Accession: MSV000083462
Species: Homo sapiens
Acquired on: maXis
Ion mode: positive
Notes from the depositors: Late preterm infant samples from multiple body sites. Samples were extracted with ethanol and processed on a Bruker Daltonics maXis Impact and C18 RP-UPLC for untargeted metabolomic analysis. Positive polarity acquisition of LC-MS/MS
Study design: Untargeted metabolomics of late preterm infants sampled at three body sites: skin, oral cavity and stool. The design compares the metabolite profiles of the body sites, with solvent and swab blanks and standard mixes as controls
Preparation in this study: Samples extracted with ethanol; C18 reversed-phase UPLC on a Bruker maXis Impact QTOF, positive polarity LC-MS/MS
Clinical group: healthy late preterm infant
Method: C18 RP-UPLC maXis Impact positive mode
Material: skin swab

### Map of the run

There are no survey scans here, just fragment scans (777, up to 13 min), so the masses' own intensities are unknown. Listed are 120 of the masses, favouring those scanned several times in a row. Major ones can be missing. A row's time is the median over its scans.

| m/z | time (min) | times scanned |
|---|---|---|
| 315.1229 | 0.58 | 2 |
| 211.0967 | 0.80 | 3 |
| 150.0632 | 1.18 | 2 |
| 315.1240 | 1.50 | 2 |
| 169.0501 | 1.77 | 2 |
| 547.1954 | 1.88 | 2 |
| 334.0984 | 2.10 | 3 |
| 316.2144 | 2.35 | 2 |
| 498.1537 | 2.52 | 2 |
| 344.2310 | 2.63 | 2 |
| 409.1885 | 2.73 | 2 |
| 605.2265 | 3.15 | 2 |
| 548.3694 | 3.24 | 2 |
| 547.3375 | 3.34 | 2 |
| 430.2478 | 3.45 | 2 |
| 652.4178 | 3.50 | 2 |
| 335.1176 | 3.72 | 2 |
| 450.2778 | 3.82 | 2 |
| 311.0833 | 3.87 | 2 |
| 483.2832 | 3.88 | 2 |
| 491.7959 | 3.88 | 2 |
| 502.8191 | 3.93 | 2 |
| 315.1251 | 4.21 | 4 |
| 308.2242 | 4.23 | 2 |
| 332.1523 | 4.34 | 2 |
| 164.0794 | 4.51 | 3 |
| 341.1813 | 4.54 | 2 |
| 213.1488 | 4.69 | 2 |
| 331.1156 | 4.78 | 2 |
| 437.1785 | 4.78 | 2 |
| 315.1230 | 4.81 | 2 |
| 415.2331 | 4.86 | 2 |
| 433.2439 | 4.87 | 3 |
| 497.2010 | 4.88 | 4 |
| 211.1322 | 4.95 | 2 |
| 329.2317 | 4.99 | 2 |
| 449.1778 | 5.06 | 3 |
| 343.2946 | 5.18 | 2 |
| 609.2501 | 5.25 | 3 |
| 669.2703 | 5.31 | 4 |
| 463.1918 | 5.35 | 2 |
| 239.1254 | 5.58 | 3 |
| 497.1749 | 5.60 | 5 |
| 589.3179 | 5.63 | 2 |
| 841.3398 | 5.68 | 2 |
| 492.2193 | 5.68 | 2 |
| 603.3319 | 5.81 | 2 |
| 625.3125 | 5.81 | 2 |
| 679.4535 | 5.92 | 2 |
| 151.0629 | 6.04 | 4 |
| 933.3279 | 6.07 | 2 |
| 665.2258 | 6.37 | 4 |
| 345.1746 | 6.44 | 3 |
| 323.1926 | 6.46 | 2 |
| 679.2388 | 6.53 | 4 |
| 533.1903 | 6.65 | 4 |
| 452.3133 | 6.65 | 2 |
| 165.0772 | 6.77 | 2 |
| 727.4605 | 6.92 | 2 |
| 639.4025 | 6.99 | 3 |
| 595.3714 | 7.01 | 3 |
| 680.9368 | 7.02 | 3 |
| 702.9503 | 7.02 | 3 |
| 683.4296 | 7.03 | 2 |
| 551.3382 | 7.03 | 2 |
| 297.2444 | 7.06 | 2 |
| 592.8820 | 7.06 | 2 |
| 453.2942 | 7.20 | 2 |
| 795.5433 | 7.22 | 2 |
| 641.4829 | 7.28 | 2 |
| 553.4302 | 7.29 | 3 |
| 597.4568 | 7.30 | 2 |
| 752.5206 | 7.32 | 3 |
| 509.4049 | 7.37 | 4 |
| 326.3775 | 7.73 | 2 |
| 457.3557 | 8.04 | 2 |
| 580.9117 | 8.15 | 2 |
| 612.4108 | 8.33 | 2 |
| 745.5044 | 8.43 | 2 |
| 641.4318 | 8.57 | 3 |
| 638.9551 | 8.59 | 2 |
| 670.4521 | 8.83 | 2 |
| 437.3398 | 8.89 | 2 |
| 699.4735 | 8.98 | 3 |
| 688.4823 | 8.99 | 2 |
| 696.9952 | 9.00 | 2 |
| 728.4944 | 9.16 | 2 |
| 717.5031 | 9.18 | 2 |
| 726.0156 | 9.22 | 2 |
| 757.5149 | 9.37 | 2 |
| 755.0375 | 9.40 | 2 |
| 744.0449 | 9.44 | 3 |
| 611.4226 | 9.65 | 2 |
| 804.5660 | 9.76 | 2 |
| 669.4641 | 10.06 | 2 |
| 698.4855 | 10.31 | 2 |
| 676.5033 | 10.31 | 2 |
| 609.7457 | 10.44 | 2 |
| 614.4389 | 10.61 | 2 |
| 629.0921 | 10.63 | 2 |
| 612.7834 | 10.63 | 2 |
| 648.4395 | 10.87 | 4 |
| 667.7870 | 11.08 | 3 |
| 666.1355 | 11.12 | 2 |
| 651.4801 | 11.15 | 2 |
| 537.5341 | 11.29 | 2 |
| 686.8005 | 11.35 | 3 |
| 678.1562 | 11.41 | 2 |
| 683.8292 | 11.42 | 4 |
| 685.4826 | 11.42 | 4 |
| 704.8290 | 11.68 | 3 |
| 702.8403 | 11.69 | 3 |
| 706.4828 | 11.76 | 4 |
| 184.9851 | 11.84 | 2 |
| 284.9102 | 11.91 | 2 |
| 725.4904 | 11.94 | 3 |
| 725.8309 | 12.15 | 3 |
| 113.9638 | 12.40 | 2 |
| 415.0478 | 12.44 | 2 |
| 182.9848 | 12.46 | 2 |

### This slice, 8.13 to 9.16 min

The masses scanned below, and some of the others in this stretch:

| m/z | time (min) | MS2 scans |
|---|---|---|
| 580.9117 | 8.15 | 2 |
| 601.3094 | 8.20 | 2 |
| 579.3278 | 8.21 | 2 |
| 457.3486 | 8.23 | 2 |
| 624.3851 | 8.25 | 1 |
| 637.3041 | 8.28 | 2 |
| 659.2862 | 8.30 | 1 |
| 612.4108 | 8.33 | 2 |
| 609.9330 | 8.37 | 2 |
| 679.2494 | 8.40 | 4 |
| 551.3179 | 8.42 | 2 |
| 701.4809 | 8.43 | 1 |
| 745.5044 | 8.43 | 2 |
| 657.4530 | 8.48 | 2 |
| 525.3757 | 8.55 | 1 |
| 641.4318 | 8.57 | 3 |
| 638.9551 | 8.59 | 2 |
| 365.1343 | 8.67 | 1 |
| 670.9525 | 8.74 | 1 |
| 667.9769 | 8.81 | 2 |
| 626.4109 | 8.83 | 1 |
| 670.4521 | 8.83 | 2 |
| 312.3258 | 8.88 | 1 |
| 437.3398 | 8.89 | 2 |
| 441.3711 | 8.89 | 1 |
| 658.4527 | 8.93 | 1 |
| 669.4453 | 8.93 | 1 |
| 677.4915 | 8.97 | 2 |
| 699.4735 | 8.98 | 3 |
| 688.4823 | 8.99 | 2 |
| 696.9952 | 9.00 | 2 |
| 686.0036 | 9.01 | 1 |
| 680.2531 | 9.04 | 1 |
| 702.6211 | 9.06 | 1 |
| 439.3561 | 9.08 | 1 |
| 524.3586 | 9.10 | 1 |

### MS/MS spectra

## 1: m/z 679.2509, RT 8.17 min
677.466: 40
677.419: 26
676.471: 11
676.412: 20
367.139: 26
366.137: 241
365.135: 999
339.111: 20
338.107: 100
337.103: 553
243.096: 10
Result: Candidate ion formulas, none certain: C40H39O10+ 0.11.

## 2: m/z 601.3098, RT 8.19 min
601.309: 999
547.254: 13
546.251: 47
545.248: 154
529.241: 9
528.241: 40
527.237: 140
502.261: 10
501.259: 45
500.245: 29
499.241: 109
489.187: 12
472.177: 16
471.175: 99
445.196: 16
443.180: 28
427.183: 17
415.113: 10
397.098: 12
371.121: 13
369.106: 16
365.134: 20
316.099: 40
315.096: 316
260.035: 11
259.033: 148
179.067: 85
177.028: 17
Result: C28H51NaO10P+; most likely C28H51O10P as [M+Na]+. No structure assigned.
Peak assignments: 177.028 C4H11NaO4P+; 179.067 C8H12NaO3+; 369.106 C15H23NaO7P+; 371.121 C15H25NaO7P+; 427.183 C19H33NaO7P+ (loss of C9H18O3); 443.180 C19H33NaO8P+ (loss of C9H18O2); 471.175 C20H33NaO9P+ (loss of C8H18O); 527.237 C24H41NaO9P+ (loss of C4H10O); 545.248 C24H43NaO10P+ (loss of C4H8); 601.309 C28H51NaO10P+ precursor

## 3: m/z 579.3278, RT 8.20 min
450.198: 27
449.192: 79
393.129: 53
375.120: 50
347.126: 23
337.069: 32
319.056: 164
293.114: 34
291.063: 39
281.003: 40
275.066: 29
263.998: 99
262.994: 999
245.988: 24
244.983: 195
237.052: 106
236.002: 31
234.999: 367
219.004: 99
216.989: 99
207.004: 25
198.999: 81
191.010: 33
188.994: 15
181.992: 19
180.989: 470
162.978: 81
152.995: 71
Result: Appears at about the same time as scan 2, and together they fit one molecule, C28H51O10P, as [M+Na]+ there and [M+H]+ here. So this ion is probably C28H52O10P+.
Peak assignments: 152.995 C3H6O5P+; 162.978 C4H4O5P+; 180.989 C4H6O6P+; 198.999 C4H8O7P+; 216.989 C7H6O6P+; 219.004 C7H8O6P+; 234.999 C7H8O7P+; 237.052 C8H14O6P+; 244.983 C8H6O7P+; 262.994 C8H8O8P+; 393.129 C16H26O9P+ (loss of C12H26O); 449.192 C20H34O9P+ (loss of C8H18O)

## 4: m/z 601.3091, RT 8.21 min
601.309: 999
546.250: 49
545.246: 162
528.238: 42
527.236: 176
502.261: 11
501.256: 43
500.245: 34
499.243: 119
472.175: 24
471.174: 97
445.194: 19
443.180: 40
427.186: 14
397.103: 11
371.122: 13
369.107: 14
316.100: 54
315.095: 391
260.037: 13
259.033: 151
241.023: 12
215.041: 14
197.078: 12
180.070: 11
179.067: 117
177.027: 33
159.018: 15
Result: C28H51NaO10P+; most likely C28H51O10P as [M+Na]+. No structure assigned.
Peak assignments: 177.027 C4H11NaO4P+; 179.067 C8H12NaO3+; 443.180 C19H33NaO8P+ (loss of C9H18O2); 471.174 C20H33NaO9P+ (loss of C8H18O); 501.256 C23H43NaO8P+ (loss of C5H8O2); 527.236 C24H41NaO9P+ (loss of C4H10O); 545.246 C24H43NaO10P+ (loss of C4H8); 601.309 C28H51NaO10P+ precursor

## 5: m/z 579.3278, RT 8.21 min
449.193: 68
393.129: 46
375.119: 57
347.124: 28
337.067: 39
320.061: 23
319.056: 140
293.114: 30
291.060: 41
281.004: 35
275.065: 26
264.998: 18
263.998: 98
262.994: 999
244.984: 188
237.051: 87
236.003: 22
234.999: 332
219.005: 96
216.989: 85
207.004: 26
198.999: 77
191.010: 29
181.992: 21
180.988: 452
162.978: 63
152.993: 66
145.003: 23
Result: Appears at about the same time as scan 2, and together they fit one molecule, C28H51O10P, as [M+Na]+ there and [M+H]+ here. That would make the ion C28H52O10P+.
Peak assignments: 162.978 C4H4O5P+; 180.988 C4H6O6P+; 198.999 C4H8O7P+; 216.989 C7H6O6P+; 219.005 C7H8O6P+; 234.999 C7H8O7P+; 237.051 C8H14O6P+; 244.984 C8H6O7P+; 262.994 C8H8O8P+; 393.129 C16H26O9P+ (loss of C12H26O); 449.193 C20H34O9P+ (loss of C8H18O)

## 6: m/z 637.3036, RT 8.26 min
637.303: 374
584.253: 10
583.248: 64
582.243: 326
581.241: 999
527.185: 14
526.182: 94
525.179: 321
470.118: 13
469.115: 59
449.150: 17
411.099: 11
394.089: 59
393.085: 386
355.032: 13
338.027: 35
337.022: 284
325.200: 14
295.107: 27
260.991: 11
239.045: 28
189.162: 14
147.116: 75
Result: Best ion formula, uncertain: C33H51O8P2+.
Structure candidates for C33H50O8P2 [M+H]+, most likely first: 0.47 CC(C)(C)c1ccc(OP2(=O)OCC3(CO2)COP(=O)(Oc2ccc(C(C)(C)C)cc2C(C)(C)C)OC3)c(C(C)(C)C)c1; 0.53 other
Peak assignments: 147.116 C11H15+; 393.085 C15H23O8P2+; 469.115 C21H27O8P2+ (loss of C12H24); 525.179 C25H35O8P2+ (loss of C8H16); 581.241 C29H43O8P2+ (loss of C4H8); 637.303 C33H51O8P2+ precursor

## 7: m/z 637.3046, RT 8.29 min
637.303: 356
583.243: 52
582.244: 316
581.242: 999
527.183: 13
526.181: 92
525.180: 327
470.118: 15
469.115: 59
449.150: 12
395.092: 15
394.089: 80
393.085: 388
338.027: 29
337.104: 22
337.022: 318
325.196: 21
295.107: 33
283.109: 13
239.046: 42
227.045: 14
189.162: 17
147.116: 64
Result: Best ion formula, uncertain: C33H51O8P2+.
Structure candidates for C33H50O8P2 [M+H]+, most likely first: 0.47 CC(C)(C)c1ccc(OP2(=O)OCC3(CO2)COP(=O)(Oc2ccc(C(C)(C)C)cc2C(C)(C)C)OC3)c(C(C)(C)C)c1; 0.53 other
Peak assignments: 147.116 C11H15+; 393.085 C15H23O8P2+; 469.115 C21H27O8P2+ (loss of C12H24); 525.180 C25H35O8P2+ (loss of C8H16); 581.242 C29H43O8P2+ (loss of C4H8); 637.303 C33H51O8P2+ precursor

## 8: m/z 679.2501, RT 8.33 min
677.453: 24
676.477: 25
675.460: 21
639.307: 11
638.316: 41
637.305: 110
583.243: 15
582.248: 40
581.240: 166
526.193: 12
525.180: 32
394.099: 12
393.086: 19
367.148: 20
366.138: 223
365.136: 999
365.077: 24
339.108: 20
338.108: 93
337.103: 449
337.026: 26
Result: Candidate ion formulas, none certain: C29H43O18+ 0.08.

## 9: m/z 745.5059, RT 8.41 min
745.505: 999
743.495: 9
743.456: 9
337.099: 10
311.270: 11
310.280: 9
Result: Best ion formula, uncertain: C38H74NaO12+. Another ion of the same compound would help confirm this.

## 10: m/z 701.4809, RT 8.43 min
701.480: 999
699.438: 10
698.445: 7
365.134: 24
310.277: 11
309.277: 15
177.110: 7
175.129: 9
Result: Best ion formula, uncertain: C36H70NaO11+. A better scan would help confirm this.

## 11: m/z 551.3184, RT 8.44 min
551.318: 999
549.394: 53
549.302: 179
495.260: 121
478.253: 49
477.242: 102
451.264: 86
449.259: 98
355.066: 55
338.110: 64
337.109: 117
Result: Best ion formula, uncertain: C28H48NaO9+. Another ion of the same compound would help confirm this.

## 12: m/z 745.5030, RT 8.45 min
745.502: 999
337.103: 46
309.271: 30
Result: Best ion formula, uncertain: C38H74NaO12+. Another ion of the same compound would help confirm this.

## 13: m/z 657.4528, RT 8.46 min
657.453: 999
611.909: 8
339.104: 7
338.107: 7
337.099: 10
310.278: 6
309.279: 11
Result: Best ion formula, uncertain: C34H66NaO10+. A better scan would help confirm this.

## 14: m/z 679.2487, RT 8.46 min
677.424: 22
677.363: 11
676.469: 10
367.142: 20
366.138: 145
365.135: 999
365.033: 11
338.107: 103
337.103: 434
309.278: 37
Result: Candidate ion formulas, none certain: C29H43O18+ 0.17.

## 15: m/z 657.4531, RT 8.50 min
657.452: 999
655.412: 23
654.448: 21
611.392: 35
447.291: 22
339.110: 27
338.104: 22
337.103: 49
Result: The ion is C34H66NaO10+. A better scan would help confirm this.

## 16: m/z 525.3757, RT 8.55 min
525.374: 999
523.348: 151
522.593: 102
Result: The ion is C28H54NaO7+. A better scan would help confirm this.

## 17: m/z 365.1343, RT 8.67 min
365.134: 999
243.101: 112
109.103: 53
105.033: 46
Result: Best ion formula, uncertain: C20H22NaO5+. A better scan would help confirm this.

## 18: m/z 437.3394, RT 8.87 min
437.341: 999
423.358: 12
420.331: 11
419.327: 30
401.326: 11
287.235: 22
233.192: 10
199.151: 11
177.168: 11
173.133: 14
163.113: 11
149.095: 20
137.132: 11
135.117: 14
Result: Best ion formula, uncertain: C30H45O2+.
Structure candidates for C30H44O2 [M+H]+, most likely first: 0.06 CC1CCC2(C)CCC3(C)C(=CC(=O)C4C5(C)C=CC(=O)C(C)(C)C5CCC43C)C2C1C (in silico); 0.05 CC1(C)CCC2(C)CCC3(C)C(=CC(=O)C4C5(C)C=CC(=O)C(C)(C)C5CCC43C)C2C1 (in silico); 0.03 CC1(C)CCC2(C)CCC3(C)C(C(=O)C=C4C5(C)C=CC(=O)C(C)(C)C5CCC43C)C2C1; 0.86 other
Peak assignments: 135.117 C10H15+; 137.132 C10H17+; 149.095 C10H13O+; 163.113 C11H15O+; 173.133 C13H17+; 233.192 C16H25O+; 287.235 C20H31O+ (loss of C10H14O); 419.327 C30H43O+ (loss of H2O); 437.341 C30H45O2+ precursor

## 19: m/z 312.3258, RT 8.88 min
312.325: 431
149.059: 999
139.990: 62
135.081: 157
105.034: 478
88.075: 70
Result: The ion is C20H42NO+. A better scan would help confirm this.

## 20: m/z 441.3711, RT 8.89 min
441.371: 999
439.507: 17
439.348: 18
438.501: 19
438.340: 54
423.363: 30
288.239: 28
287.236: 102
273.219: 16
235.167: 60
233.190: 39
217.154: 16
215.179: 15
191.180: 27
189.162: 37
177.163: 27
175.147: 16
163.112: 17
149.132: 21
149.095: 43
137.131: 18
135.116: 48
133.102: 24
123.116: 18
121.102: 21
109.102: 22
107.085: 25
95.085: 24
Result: Likely 11-oxo-alpha-amyrin, CC1CCC2(C)CCC3(C)C(=CC(=O)C4C5(C)CCC(O)C(C)(C)C5CCC43C)C2C1C (C30H48O2, [M+H]+). Likely class: Prenol lipids.
Structure candidates for C30H48O2 [M+H]+, most likely first: 0.70 11-oxo-alpha-amyrin, CC1CCC2(C)CCC3(C)C(=CC(=O)C4C5(C)CCC(O)C(C)(C)C5CCC43C)C2C1C; 0.16 11-oxo-beta-amyrin, CC1(C)CCC2(C)CCC3(C)C(=CC(=O)C4C5(C)CCC(O)C(C)(C)C5CCC43C)C2C1; 0.14 other
Peak assignments: 95.085 C7H11+; 107.085 C8H11+; 109.102 C8H13+; 121.102 C9H13+; 123.116 C9H15+; 133.102 C10H13+; 135.116 C10H15+; 137.131 C10H17+; 149.095 C10H13O+; 149.132 C11H17+; 163.112 C11H15O+; 175.147 C13H19+; 177.163 C13H21+; 189.162 C14H21+; 191.180 C14H23+; 215.179 C16H23+; 233.190 C16H25O+; 235.167 C15H23O2+; 273.219 C19H29O+ (loss of C11H20O); 287.236 C20H31O+ (loss of C10H18O); 423.363 C30H47O+ (loss of H2O); 441.371 C30H49O2+ precursor

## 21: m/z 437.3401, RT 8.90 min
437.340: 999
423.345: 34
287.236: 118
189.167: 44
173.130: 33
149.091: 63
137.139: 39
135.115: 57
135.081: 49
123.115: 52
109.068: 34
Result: The ion is C30H45O2+. A better scan would help confirm this.

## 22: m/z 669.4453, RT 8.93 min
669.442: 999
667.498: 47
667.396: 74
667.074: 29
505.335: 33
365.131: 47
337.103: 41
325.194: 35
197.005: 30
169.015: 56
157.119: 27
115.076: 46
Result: Best ion formula, uncertain: C35H67NaO8P+. Another ion of the same compound would help confirm this.

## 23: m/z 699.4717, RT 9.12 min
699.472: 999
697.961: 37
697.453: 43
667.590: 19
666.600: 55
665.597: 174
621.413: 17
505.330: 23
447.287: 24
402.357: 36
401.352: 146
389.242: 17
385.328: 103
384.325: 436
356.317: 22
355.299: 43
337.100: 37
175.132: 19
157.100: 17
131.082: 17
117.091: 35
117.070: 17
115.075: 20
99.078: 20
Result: Tentatively the lipid PC 30:4 (C38H68NO8P, [M+H]+). What was isolated is the M+1 isotope of that ion.

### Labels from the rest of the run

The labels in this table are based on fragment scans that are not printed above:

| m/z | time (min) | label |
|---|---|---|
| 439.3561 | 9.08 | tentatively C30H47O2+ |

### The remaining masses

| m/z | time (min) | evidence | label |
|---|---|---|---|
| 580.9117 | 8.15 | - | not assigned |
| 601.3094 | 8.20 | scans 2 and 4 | probably C28H51O10P [M+Na]+ |
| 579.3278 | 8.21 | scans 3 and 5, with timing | probably [M+H]+ of the molecule that gives 601.3094 (C28H51O10P) |
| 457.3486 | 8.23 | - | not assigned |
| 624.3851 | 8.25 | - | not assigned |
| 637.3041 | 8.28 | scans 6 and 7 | tentatively C33H51O8P2+ |
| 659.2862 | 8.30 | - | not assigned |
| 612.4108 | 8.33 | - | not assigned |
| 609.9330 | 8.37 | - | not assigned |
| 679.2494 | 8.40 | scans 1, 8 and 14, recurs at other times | not assigned (perhaps background, or a peak's tail) |
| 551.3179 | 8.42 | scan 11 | tentatively C28H48NaO9+ |
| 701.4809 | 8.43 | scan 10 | tentatively C36H70NaO11+ |
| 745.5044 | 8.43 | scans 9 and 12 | tentatively C38H74NaO12+ |
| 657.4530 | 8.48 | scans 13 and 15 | tentatively C34H66NaO10+ |
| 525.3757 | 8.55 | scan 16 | probably C28H54NaO7+ |
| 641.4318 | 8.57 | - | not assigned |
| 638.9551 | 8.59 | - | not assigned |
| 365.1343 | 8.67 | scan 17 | tentatively C20H22NaO5+ |
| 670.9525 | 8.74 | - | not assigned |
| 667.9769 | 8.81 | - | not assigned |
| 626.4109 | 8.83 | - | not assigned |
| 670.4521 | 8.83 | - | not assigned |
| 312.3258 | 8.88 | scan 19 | probably C20H42NO+ |
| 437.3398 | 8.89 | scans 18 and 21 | tentatively C30H45O2+ |
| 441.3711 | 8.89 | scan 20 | likely 11-oxo-alpha-amyrin, C30H48O2 [M+H]+ |
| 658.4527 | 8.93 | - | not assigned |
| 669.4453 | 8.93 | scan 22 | tentatively C35H67NaO8P+ |
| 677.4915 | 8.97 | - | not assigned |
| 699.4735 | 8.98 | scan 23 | perhaps an isotope peak of C38H69NO8P+ |
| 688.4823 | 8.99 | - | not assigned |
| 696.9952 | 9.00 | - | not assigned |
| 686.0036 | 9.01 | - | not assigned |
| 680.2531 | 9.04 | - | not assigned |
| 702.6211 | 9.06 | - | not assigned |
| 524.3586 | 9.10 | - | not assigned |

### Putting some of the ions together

- At 8.20 min, 2 masses probably come from one molecule, C28H51O10P: 601.3094 [M+Na]+ and 579.3278 [M+H]+.